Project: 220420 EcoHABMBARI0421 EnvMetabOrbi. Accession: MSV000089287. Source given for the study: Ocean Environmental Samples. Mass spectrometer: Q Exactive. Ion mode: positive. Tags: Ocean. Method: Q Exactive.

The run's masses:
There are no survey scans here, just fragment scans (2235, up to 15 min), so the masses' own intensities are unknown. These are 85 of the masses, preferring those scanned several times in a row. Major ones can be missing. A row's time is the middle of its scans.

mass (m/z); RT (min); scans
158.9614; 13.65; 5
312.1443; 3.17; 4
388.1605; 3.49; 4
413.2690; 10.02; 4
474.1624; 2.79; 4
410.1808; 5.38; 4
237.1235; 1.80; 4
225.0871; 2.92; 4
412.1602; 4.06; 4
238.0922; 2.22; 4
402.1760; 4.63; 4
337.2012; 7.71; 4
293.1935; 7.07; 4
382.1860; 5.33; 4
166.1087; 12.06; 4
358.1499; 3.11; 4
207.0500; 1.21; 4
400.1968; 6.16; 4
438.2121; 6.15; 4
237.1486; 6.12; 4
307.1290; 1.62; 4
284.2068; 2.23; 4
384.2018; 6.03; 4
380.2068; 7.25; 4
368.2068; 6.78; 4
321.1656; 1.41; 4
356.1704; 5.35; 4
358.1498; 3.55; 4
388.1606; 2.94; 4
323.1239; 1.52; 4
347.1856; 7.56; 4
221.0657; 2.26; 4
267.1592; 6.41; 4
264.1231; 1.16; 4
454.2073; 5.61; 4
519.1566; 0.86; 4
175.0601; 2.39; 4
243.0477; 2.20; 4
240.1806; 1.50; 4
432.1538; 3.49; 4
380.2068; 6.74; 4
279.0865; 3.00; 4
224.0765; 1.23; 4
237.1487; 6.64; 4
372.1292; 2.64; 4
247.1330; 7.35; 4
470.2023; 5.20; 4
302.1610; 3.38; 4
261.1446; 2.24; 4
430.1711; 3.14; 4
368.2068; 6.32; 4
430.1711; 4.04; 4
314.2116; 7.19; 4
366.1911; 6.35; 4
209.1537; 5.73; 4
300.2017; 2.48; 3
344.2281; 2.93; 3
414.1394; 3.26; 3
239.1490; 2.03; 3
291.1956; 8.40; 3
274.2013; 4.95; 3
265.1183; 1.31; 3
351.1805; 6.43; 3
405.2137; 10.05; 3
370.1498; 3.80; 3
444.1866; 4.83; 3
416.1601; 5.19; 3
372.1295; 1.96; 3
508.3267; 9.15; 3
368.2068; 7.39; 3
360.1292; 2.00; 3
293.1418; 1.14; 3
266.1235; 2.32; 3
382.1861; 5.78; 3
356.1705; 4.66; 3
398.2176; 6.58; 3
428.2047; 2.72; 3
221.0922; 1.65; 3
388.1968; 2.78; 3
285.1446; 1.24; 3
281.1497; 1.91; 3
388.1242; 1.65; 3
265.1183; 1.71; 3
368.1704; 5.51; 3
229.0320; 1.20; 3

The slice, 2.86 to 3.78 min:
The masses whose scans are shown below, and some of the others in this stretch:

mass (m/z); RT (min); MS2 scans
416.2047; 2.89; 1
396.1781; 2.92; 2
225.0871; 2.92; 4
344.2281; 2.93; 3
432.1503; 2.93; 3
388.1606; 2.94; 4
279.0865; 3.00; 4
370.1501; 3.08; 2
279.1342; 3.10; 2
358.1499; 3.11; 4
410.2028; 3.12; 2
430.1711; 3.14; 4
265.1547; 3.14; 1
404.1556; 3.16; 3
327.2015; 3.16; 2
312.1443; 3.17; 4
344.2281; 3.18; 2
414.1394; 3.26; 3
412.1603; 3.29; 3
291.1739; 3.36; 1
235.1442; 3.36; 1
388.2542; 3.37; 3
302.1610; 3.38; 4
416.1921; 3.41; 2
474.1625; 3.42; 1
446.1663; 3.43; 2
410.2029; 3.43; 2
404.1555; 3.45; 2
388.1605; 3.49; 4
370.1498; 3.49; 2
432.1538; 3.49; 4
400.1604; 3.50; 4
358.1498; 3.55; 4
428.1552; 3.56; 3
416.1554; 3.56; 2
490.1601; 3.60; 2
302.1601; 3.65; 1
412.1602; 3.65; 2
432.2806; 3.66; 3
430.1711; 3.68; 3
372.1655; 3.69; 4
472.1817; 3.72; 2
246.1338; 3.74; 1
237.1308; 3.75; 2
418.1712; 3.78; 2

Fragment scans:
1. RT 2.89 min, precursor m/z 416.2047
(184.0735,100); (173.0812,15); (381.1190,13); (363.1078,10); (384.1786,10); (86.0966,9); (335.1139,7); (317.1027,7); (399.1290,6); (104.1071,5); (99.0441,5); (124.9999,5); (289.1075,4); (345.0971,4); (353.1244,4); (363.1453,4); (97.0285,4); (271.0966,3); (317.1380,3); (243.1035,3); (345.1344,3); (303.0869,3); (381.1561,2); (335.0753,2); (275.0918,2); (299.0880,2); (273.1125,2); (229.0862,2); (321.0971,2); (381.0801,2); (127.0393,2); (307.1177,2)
Ion formula probably C16H35NO9P+.
Assigned peaks: 384.1786 = C15H31NO8P+ | 184.0735 = C5H15NO4P+ | 173.0812 = C8H13O4+ | 124.9999 = C2H6O4P+ | 104.1071 = C5H14NO+ | 99.0441 = C5H7O2+ | 86.0966 = C5H12N+

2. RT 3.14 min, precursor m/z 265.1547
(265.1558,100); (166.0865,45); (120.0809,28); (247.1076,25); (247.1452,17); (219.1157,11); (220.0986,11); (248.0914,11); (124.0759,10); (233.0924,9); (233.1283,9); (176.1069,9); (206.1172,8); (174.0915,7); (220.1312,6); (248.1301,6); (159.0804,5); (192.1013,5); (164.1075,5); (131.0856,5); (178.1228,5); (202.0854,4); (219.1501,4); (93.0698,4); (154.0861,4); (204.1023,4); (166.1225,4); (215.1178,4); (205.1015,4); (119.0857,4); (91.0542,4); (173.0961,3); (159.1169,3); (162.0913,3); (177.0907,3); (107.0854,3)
Likely formula C14H20N2O3 ([M+H]+, ion C14H21N2O3+).
Assigned peaks: 265.1558 = precursor | 247.1452 = C14H19N2O2+ | 233.1283 = C13H17N2O2+ | 219.1501 = C13H19N2O+ | 215.1178 = C13H15N2O+ | 206.1172 = C12H16NO2+ | 204.1023 = C12H14NO2+ | 202.0854 = C12H12NO2+ | 192.1013 = C11H14NO2+ | 178.1228 = C11H16NO+ | 177.0907 = C11H13O2+ | 176.1069 = C11H14NO+ | 174.0915 = C11H12NO+ | 173.0961 = C12H13O+ | 166.1225 = C10H16NO+ | 166.0865 = C9H12NO2+ | 164.1075 = C10H14NO+ | 162.0913 = C10H12NO+ | 159.1169 = C12H15+ | 159.0804 = C11H11O+ | 154.0861 = C8H12NO2+ | 131.0856 = C10H11+ | 124.0759 = C7H10NO+ | 120.0809 = C8H10N+ | 119.0857 = C9H11+ | 107.0854 = C8H11+ | 93.0698 = C7H9+ | 91.0542 = C7H7+

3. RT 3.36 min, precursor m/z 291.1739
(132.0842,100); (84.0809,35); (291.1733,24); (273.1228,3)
Likely formula C13H26N2O3S ([M+H]+, ion C13H27N2O3S+). Likely class: Carboxylic acids and derivatives.
Assigned peaks: 291.1733 = precursor | 132.0842 = C6H14NS+ | 84.0809 = C5H10N+

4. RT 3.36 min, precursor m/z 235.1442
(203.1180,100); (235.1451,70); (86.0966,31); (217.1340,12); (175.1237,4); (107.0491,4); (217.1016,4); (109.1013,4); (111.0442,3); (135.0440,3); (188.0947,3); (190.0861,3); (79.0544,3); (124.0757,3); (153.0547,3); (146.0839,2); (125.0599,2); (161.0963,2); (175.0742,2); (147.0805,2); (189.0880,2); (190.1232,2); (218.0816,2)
Composition C13H19N2O2+; not identified further.
Assigned peaks: 235.1451 = precursor | 217.1340 = C13H17N2O+ | 203.1180 = C12H15N2O+ | 175.1237 = C11H15N2+ | 86.0966 = C5H12N+

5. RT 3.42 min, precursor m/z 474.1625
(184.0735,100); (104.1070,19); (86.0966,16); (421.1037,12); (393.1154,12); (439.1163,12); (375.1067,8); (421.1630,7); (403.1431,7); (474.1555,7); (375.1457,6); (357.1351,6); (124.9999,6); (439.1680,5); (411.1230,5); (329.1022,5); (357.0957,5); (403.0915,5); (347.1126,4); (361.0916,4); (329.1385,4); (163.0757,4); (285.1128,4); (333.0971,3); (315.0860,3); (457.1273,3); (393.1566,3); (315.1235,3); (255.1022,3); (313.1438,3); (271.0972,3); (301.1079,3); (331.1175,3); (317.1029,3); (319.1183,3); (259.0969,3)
Low-mass fragments fit 104.1070 C5H14NO+, 86.0966 C5H12N+. Possible markers: 104.1070 (choline).

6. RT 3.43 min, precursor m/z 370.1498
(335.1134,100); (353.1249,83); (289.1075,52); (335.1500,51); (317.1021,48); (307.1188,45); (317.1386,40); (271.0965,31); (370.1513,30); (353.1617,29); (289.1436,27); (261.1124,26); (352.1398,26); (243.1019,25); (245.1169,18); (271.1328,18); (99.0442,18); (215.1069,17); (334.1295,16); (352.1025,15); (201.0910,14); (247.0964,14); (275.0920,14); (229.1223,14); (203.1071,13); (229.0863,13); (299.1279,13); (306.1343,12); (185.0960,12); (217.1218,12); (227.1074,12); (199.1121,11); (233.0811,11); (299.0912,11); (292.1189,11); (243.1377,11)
Composition C17H24NO8+; not identified further.
Assigned peaks: 370.1513 = precursor | 352.1398 = C17H22NO7+ | 335.1134 = C17H19O7+ | 334.1295 = C17H20NO6+ | 317.1021 = C17H17O6+ | 307.1188 = C16H19O6+ | 306.1343 = C16H20NO5+ | 299.0912 = C17H15O5+ | 292.1189 = C15H18NO5+ | 289.1075 = C16H17O5+ | 275.0920 = C15H15O5+ | 271.0965 = C16H15O4+ | 261.1124 = C15H17O4+ | 247.0964 = C14H15O4+ | 245.1169 = C15H17O3+ | 243.1377 = C16H19O2+ | 243.1019 = C15H15O3+ | 233.0811 = C13H13O4+ | 229.1223 = C15H17O2+ | 229.0863 = C14H13O3+ | 227.1074 = C15H15O2+ | 217.1218 = C14H17O2+ | 215.1069 = C14H15O2+ | 203.1071 = C13H15O2+ | 201.0910 = C13H13O2+ | 199.1121 = C14H15O+ | 185.0960 = C13H13O+ | 99.0442 = C5H7O2+

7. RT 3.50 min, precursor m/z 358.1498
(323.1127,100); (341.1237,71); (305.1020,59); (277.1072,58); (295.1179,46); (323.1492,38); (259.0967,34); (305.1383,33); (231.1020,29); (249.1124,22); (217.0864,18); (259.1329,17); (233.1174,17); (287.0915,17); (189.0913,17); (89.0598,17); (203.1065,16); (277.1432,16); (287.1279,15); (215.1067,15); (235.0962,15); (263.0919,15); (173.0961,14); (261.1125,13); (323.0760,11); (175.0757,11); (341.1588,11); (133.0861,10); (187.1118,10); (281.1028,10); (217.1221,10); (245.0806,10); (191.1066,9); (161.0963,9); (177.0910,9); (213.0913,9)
Composition C16H24NO8+; not identified further.
Assigned peaks: 341.1237 = C16H21O8+ | 323.1127 = C16H19O7+ | 305.1020 = C16H17O6+ | 295.1179 = C15H19O6+ | 287.0915 = C16H15O5+ | 281.1028 = C14H17O6+ | 277.1072 = C15H17O5+ | 263.0919 = C14H15O5+ | 261.1125 = C15H17O4+ | 259.0967 = C15H15O4+ | 249.1124 = C14H17O4+ | 245.0806 = C14H13O4+ | 235.0962 = C13H15O4+ | 233.1174 = C14H17O3+ | 231.1020 = C14H15O3+ | 217.1221 = C14H17O2+ | 217.0864 = C13H13O3+ | 215.1067 = C14H15O2+ | 213.0913 = C14H13O2+ | 203.1065 = C13H15O2+ | 191.1066 = C12H15O2+ | 189.0913 = C12H13O2+ | 187.1118 = C13H15O+ | 177.0910 = C11H13O2+ | 175.0757 = C11H11O2+ | 173.0961 = C12H13O+ | 161.0963 = C11H13O+ | 133.0861 = C6H13O3+ | 89.0598 = C4H9O2+

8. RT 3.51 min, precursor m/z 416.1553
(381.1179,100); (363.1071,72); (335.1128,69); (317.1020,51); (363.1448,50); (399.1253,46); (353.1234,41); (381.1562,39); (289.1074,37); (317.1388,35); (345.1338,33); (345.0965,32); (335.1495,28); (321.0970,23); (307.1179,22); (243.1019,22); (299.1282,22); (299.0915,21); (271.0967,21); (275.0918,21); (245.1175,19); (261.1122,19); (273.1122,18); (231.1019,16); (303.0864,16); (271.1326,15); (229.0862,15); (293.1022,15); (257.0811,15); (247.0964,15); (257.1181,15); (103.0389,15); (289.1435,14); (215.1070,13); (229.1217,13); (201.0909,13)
Likely formula C18H22O10 ([M+NH4]+, ion C18H26NO10+).
Assigned peaks: 381.1179 = C18H21O9+ | 363.1071 = C18H19O8+ | 353.1234 = C17H21O8+ | 345.0965 = C18H17O7+ | 335.1128 = C17H19O7+ | 321.0970 = C16H17O7+ | 317.1020 = C17H17O6+ | 307.1179 = C16H19O6+ | 303.0864 = C16H15O6+ | 299.0915 = C17H15O5+ | 293.1022 = C15H17O6+ | 289.1435 = C17H21O4+ | 289.1074 = C16H17O5+ | 275.0918 = C15H15O5+ | 273.1122 = C16H17O4+ | 271.1326 = C17H19O3+ | 271.0967 = C16H15O4+ | 261.1122 = C15H17O4+ | 257.1181 = C16H17O3+ | 257.0811 = C15H13O4+ | 247.0964 = C14H15O4+ | 245.1175 = C15H17O3+ | 243.1019 = C15H15O3+ | 231.1019 = C14H15O3+ | 229.1217 = C15H17O2+ | 215.1070 = C14H15O2+ | 201.0909 = C13H13O2+ | 103.0389 = C4H7O3+

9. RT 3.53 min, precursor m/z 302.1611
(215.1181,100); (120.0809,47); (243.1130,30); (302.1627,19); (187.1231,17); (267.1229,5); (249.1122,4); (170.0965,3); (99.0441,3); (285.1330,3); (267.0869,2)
Level 4: C15H19N5O2 | [M+H]+.
Assigned peaks: 302.1627 = precursor | 243.1130 = C14H15N2O2+ | 215.1181 = C13H15N2O+ | 187.1231 = C12H15N2+ | 120.0809 = C8H10N+

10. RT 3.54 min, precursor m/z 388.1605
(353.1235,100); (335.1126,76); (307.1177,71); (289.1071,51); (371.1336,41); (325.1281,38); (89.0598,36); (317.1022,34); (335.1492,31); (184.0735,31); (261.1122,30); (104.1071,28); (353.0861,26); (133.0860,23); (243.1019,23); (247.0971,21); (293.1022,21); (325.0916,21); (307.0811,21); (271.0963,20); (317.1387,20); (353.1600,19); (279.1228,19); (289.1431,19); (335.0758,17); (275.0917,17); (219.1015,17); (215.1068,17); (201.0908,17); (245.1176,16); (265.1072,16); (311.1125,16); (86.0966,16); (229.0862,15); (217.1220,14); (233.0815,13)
The ion is best explained as C17H26NO9+.
Assigned peaks: 371.1336 = C17H23O9+ | 353.1235 = C17H21O8+ | 335.1126 = C17H19O7+ | 325.1281 = C16H21O7+ | 325.0916 = C15H17O8+ | 317.1022 = C17H17O6+ | 311.1125 = C15H19O7+ | 307.1177 = C16H19O6+ | 307.0811 = C15H15O7+ | 293.1022 = C15H17O6+ | 289.1071 = C16H17O5+ | 279.1228 = C15H19O5+ | 275.0917 = C15H15O5+ | 271.0963 = C16H15O4+ | 265.1072 = C14H17O5+ | 261.1122 = C15H17O4+ | 247.0971 = C14H15O4+ | 245.1176 = C15H17O3+ | 243.1019 = C15H15O3+ | 229.0862 = C14H13O3+ | 219.1015 = C13H15O3+ | 217.1220 = C14H17O2+ | 215.1068 = C14H15O2+ | 201.0908 = C13H13O2+ | 133.0860 = C6H13O3+ | 89.0598 = C4H9O2+

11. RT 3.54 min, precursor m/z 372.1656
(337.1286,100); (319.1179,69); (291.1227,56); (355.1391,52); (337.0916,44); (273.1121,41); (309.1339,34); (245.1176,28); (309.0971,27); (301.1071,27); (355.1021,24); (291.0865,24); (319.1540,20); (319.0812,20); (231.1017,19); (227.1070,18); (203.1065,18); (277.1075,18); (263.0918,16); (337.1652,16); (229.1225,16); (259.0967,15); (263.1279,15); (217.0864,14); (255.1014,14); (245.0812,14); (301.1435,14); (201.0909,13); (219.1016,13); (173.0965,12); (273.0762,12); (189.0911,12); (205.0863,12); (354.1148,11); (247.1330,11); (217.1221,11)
Likely formula C17H22O8 ([M+NH4]+, ion C17H26NO8+).
Assigned peaks: 355.1391 = C17H23O8+ | 337.1286 = C17H21O7+ | 319.1179 = C17H19O6+ | 309.1339 = C16H21O6+ | 309.0971 = C15H17O7+ | 301.1071 = C17H17O5+ | 291.1227 = C16H19O5+ | 291.0865 = C15H15O6+ | 277.1075 = C15H17O5+ | 273.1121 = C16H17O4+ | 273.0762 = C15H13O5+ | 263.1279 = C15H19O4+ | 263.0918 = C14H15O5+ | 259.0967 = C15H15O4+ | 255.1014 = C16H15O3+ | 247.1330 = C15H19O3+ | 245.1176 = C15H17O3+ | 245.0812 = C14H13O4+ | 231.1017 = C14H15O3+ | 229.1225 = C15H17O2+ | 227.1070 = C15H15O2+ | 219.1016 = C13H15O3+ | 217.1221 = C14H17O2+ | 205.0863 = C12H13O3+ | 203.1065 = C13H15O2+ | 201.0909 = C13H13O2+ | 189.0911 = C12H13O2+ | 173.0965 = C12H13O+

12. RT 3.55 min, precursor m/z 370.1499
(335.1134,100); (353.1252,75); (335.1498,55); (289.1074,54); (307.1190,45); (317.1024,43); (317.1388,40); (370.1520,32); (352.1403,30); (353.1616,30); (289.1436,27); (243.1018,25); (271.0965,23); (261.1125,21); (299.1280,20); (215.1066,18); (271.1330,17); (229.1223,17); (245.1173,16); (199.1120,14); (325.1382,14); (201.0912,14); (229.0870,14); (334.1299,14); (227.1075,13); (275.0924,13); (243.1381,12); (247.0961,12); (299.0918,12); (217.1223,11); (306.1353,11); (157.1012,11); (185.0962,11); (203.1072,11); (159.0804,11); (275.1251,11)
Composition C17H24NO8+; not identified further.
Assigned peaks: 370.1520 = precursor | 352.1403 = C17H22NO7+ | 335.1134 = C17H19O7+ | 317.1024 = C17H17O6+ | 299.0918 = C17H15O5+ | 289.1074 = C16H17O5+ | 275.0924 = C15H15O5+ | 271.0965 = C16H15O4+ | 261.1125 = C15H17O4+ | 247.0961 = C14H15O4+ | 245.1173 = C15H17O3+ | 243.1381 = C16H19O2+ | 243.1018 = C15H15O3+ | 229.1223 = C15H17O2+ | 229.0870 = C14H13O3+ | 227.1075 = C15H15O2+ | 217.1223 = C14H17O2+ | 215.1066 = C14H15O2+ | 203.1072 = C13H15O2+ | 201.0912 = C13H13O2+ | 199.1120 = C14H15O+ | 185.0962 = C13H13O+ | 159.0804 = C11H11O+ | 157.1012 = C12H13+

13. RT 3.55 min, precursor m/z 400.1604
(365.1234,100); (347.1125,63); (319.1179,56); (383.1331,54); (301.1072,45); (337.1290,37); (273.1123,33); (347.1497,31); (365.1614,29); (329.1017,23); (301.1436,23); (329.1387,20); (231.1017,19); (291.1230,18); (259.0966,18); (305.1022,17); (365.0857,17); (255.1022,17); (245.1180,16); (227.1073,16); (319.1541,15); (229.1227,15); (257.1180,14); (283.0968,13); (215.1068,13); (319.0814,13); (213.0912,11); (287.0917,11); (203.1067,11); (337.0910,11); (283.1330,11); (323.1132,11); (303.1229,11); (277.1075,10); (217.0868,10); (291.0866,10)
Likely formula C18H22O9 ([M+NH4]+, ion C18H26NO9+).
Assigned peaks: 383.1331 = C18H23O9+ | 365.1234 = C18H21O8+ | 347.1125 = C18H19O7+ | 337.1290 = C17H21O7+ | 337.0910 = C16H17O8+ | 329.1017 = C18H17O6+ | 323.1132 = C16H19O7+ | 319.1179 = C17H19O6+ | 319.0814 = C16H15O7+ | 305.1022 = C16H17O6+ | 303.1229 = C17H19O5+ | 301.1072 = C17H17O5+ | 291.1230 = C16H19O5+ | 291.0866 = C15H15O6+ | 287.0917 = C16H15O5+ | 283.0968 = C17H15O4+ | 277.1075 = C15H17O5+ | 273.1123 = C16H17O4+ | 259.0966 = C15H15O4+ | 257.1180 = C16H17O3+ | 255.1022 = C16H15O3+ | 245.1180 = C15H17O3+ | 231.1017 = C14H15O3+ | 229.1227 = C15H17O2+ | 227.1073 = C15H15O2+ | 217.0868 = C13H13O3+ | 215.1068 = C14H15O2+ | 213.0912 = C14H13O2+ | 203.1067 = C13H15O2+

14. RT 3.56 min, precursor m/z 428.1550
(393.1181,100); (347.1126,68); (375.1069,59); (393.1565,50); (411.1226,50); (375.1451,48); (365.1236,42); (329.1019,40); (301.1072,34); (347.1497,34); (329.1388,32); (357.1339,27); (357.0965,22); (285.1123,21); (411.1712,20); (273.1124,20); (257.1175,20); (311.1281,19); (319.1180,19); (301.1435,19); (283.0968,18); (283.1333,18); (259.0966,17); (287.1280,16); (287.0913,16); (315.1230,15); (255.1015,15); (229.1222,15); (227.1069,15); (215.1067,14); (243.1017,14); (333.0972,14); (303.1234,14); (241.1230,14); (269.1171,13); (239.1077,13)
Composition C19H26NO10+; not identified further.
Assigned peaks: 393.1181 = C19H21O9+ | 375.1069 = C19H19O8+ | 365.1236 = C18H21O8+ | 357.0965 = C19H17O7+ | 347.1126 = C18H19O7+ | 333.0972 = C17H17O7+ | 329.1019 = C18H17O6+ | 319.1180 = C17H19O6+ | 315.1230 = C18H19O5+ | 303.1234 = C17H19O5+ | 301.1435 = C18H21O4+ | 301.1072 = C17H17O5+ | 287.1280 = C17H19O4+ | 287.0913 = C16H15O5+ | 285.1123 = C17H17O4+ | 283.1333 = C18H19O3+ | 283.0968 = C17H15O4+ | 273.1124 = C16H17O4+ | 269.1171 = C17H17O3+ | 259.0966 = C15H15O4+ | 257.1175 = C16H17O3+ | 255.1015 = C16H15O3+ | 243.1017 = C15H15O3+ | 241.1230 = C16H17O2+ | 239.1077 = C16H15O2+ | 229.1222 = C15H17O2+ | 227.1069 = C15H15O2+ | 215.1067 = C14H15O2+

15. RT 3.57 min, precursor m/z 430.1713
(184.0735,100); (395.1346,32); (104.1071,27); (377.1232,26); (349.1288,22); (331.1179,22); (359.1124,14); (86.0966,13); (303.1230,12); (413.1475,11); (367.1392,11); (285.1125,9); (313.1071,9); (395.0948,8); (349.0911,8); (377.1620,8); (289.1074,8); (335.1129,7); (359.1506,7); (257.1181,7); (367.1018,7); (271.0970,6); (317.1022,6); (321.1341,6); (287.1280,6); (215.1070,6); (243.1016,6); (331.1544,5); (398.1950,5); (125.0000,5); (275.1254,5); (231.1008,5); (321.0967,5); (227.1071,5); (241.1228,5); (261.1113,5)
Formula only (level 4): ion C19H28NO10+; adduct uncertain.
Assigned peaks: 395.1346 = C19H23O9+ | 377.1232 = C19H21O8+ | 367.1392 = C18H23O8+ | 367.1018 = C17H19O9+ | 359.1124 = C19H19O7+ | 349.1288 = C18H21O7+ | 349.0911 = C17H17O8+ | 335.1129 = C17H19O7+ | 331.1179 = C18H19O6+ | 321.1341 = C17H21O6+ | 321.0967 = C16H17O7+ | 317.1022 = C17H17O6+ | 313.1071 = C18H17O5+ | 303.1230 = C17H19O5+ | 289.1074 = C16H17O5+ | 287.1280 = C17H19O4+ | 285.1125 = C17H17O4+ | 271.0970 = C16H15O4+ | 257.1181 = C16H17O3+ | 241.1228 = C16H17O2+ | 231.1008 = C14H15O3+ | 227.1071 = C15H15O2+ | 215.1070 = C14H15O2+

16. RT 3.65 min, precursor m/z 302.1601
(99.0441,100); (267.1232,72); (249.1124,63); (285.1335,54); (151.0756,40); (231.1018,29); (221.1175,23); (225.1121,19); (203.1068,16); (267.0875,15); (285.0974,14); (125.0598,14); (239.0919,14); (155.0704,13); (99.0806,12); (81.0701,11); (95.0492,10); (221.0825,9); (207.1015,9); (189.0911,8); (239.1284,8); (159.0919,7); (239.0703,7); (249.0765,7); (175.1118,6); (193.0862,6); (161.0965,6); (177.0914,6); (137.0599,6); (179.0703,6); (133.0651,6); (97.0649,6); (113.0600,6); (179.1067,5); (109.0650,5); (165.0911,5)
Likely formula C14H20O6 ([M+NH4]+, ion C14H24NO6+).
Assigned peaks: 285.1335 = C14H21O6+ | 267.1232 = C14H19O5+ | 249.1124 = C14H17O4+ | 239.1284 = C13H19O4+ | 239.0919 = C12H15O5+ | 231.1018 = C14H15O3+ | 225.1121 = C12H17O4+ | 221.1175 = C13H17O3+ | 207.1015 = C12H15O3+ | 203.1068 = C13H15O2+ | 193.0862 = C11H13O3+ | 189.0911 = C12H13O2+ | 179.1067 = C11H15O2+ | 177.0914 = C11H13O2+ | 175.1118 = C12H15O+ | 165.0911 = C10H13O2+ | 161.0965 = C11H13O+ | 155.0704 = C8H11O3+ | 151.0756 = C9H11O2+ | 137.0599 = C8H9O2+ | 133.0651 = C9H9O+ | 125.0598 = C7H9O2+ | 113.0600 = C6H9O2+ | 109.0650 = C7H9O+ | 99.0806 = C6H11O+ | 99.0441 = C5H7O2+ | 97.0649 = C6H9O+ | 95.0492 = C6H7O+ | 81.0701 = C6H9+

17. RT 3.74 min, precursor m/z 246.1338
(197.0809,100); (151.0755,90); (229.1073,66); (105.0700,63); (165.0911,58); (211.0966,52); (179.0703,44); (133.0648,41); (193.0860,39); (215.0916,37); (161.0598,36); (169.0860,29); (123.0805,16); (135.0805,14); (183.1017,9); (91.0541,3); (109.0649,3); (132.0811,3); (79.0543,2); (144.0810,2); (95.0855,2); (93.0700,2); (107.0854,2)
Composition C11H20NO5+; not identified further.
Assigned peaks: 229.1073 = C11H17O5+ | 215.0916 = C10H15O5+ | 211.0966 = C11H15O4+ | 197.0809 = C10H13O4+ | 193.0860 = C11H13O3+ | 183.1017 = C10H15O3+ | 179.0703 = C10H11O3+ | 169.0860 = C9H13O3+ | 165.0911 = C10H13O2+ | 161.0598 = C10H9O2+ | 151.0755 = C9H11O2+ | 135.0805 = C9H11O+ | 133.0648 = C9H9O+ | 123.0805 = C8H11O+ | 105.0700 = C8H9+

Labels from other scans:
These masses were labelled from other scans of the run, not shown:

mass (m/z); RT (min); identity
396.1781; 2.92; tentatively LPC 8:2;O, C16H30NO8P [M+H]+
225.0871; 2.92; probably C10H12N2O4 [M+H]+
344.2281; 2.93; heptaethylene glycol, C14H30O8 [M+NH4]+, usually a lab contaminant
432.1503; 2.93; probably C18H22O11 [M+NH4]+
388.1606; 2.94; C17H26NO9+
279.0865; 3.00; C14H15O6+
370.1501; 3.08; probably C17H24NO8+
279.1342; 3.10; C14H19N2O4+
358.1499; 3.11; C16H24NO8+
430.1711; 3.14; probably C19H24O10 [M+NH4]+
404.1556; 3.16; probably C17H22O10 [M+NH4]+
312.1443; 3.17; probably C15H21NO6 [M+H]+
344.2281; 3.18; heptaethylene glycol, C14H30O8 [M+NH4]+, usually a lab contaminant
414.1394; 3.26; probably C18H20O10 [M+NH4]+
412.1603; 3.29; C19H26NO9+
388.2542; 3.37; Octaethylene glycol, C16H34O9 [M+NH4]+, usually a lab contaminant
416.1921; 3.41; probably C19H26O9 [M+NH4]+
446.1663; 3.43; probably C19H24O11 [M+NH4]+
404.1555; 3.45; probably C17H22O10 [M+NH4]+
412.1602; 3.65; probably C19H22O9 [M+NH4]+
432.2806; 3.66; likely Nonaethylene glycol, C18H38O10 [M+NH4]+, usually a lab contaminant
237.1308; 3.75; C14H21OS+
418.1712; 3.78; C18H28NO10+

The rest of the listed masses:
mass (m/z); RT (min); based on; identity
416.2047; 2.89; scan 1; tentatively C16H35NO9P+
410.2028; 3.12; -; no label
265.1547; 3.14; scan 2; probably C14H20N2O3 [M+H]+
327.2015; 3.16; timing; probably [M+H]+ of the molecule that gives 344.2281 (heptaethylene glycol), usually a lab contaminant
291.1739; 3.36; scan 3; probably C13H26N2O3S [M+H]+
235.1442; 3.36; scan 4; C13H19N2O2+
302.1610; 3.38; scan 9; probably C15H19N5O2 [M+H]+
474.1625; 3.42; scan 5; no label
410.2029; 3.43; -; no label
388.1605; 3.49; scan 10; C17H26NO9+
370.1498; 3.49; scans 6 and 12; C17H24NO8+
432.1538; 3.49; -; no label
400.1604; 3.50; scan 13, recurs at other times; probably C18H22O9 [M+NH4]+ (perhaps background, or a peak's tail)
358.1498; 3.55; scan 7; C16H24NO8+
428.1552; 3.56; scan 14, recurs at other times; C19H26NO10+ (perhaps background, or a peak's tail)
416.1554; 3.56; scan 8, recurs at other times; probably C18H22O10 [M+NH4]+ (perhaps background, or a peak's tail)
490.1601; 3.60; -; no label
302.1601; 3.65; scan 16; probably C14H20O6 [M+NH4]+
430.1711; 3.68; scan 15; C19H28NO10+
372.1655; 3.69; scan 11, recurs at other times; probably C17H22O8 [M+NH4]+ (perhaps background, or a peak's tail)
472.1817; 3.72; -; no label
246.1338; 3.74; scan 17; C11H20NO5+

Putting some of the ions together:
- At 3.18 min, 2 masses probably come from one molecule, heptaethylene glycol (C14H30O8), usually a lab contaminant: 344.2281 [M+NH4]+ and 327.2015 [M+H]+.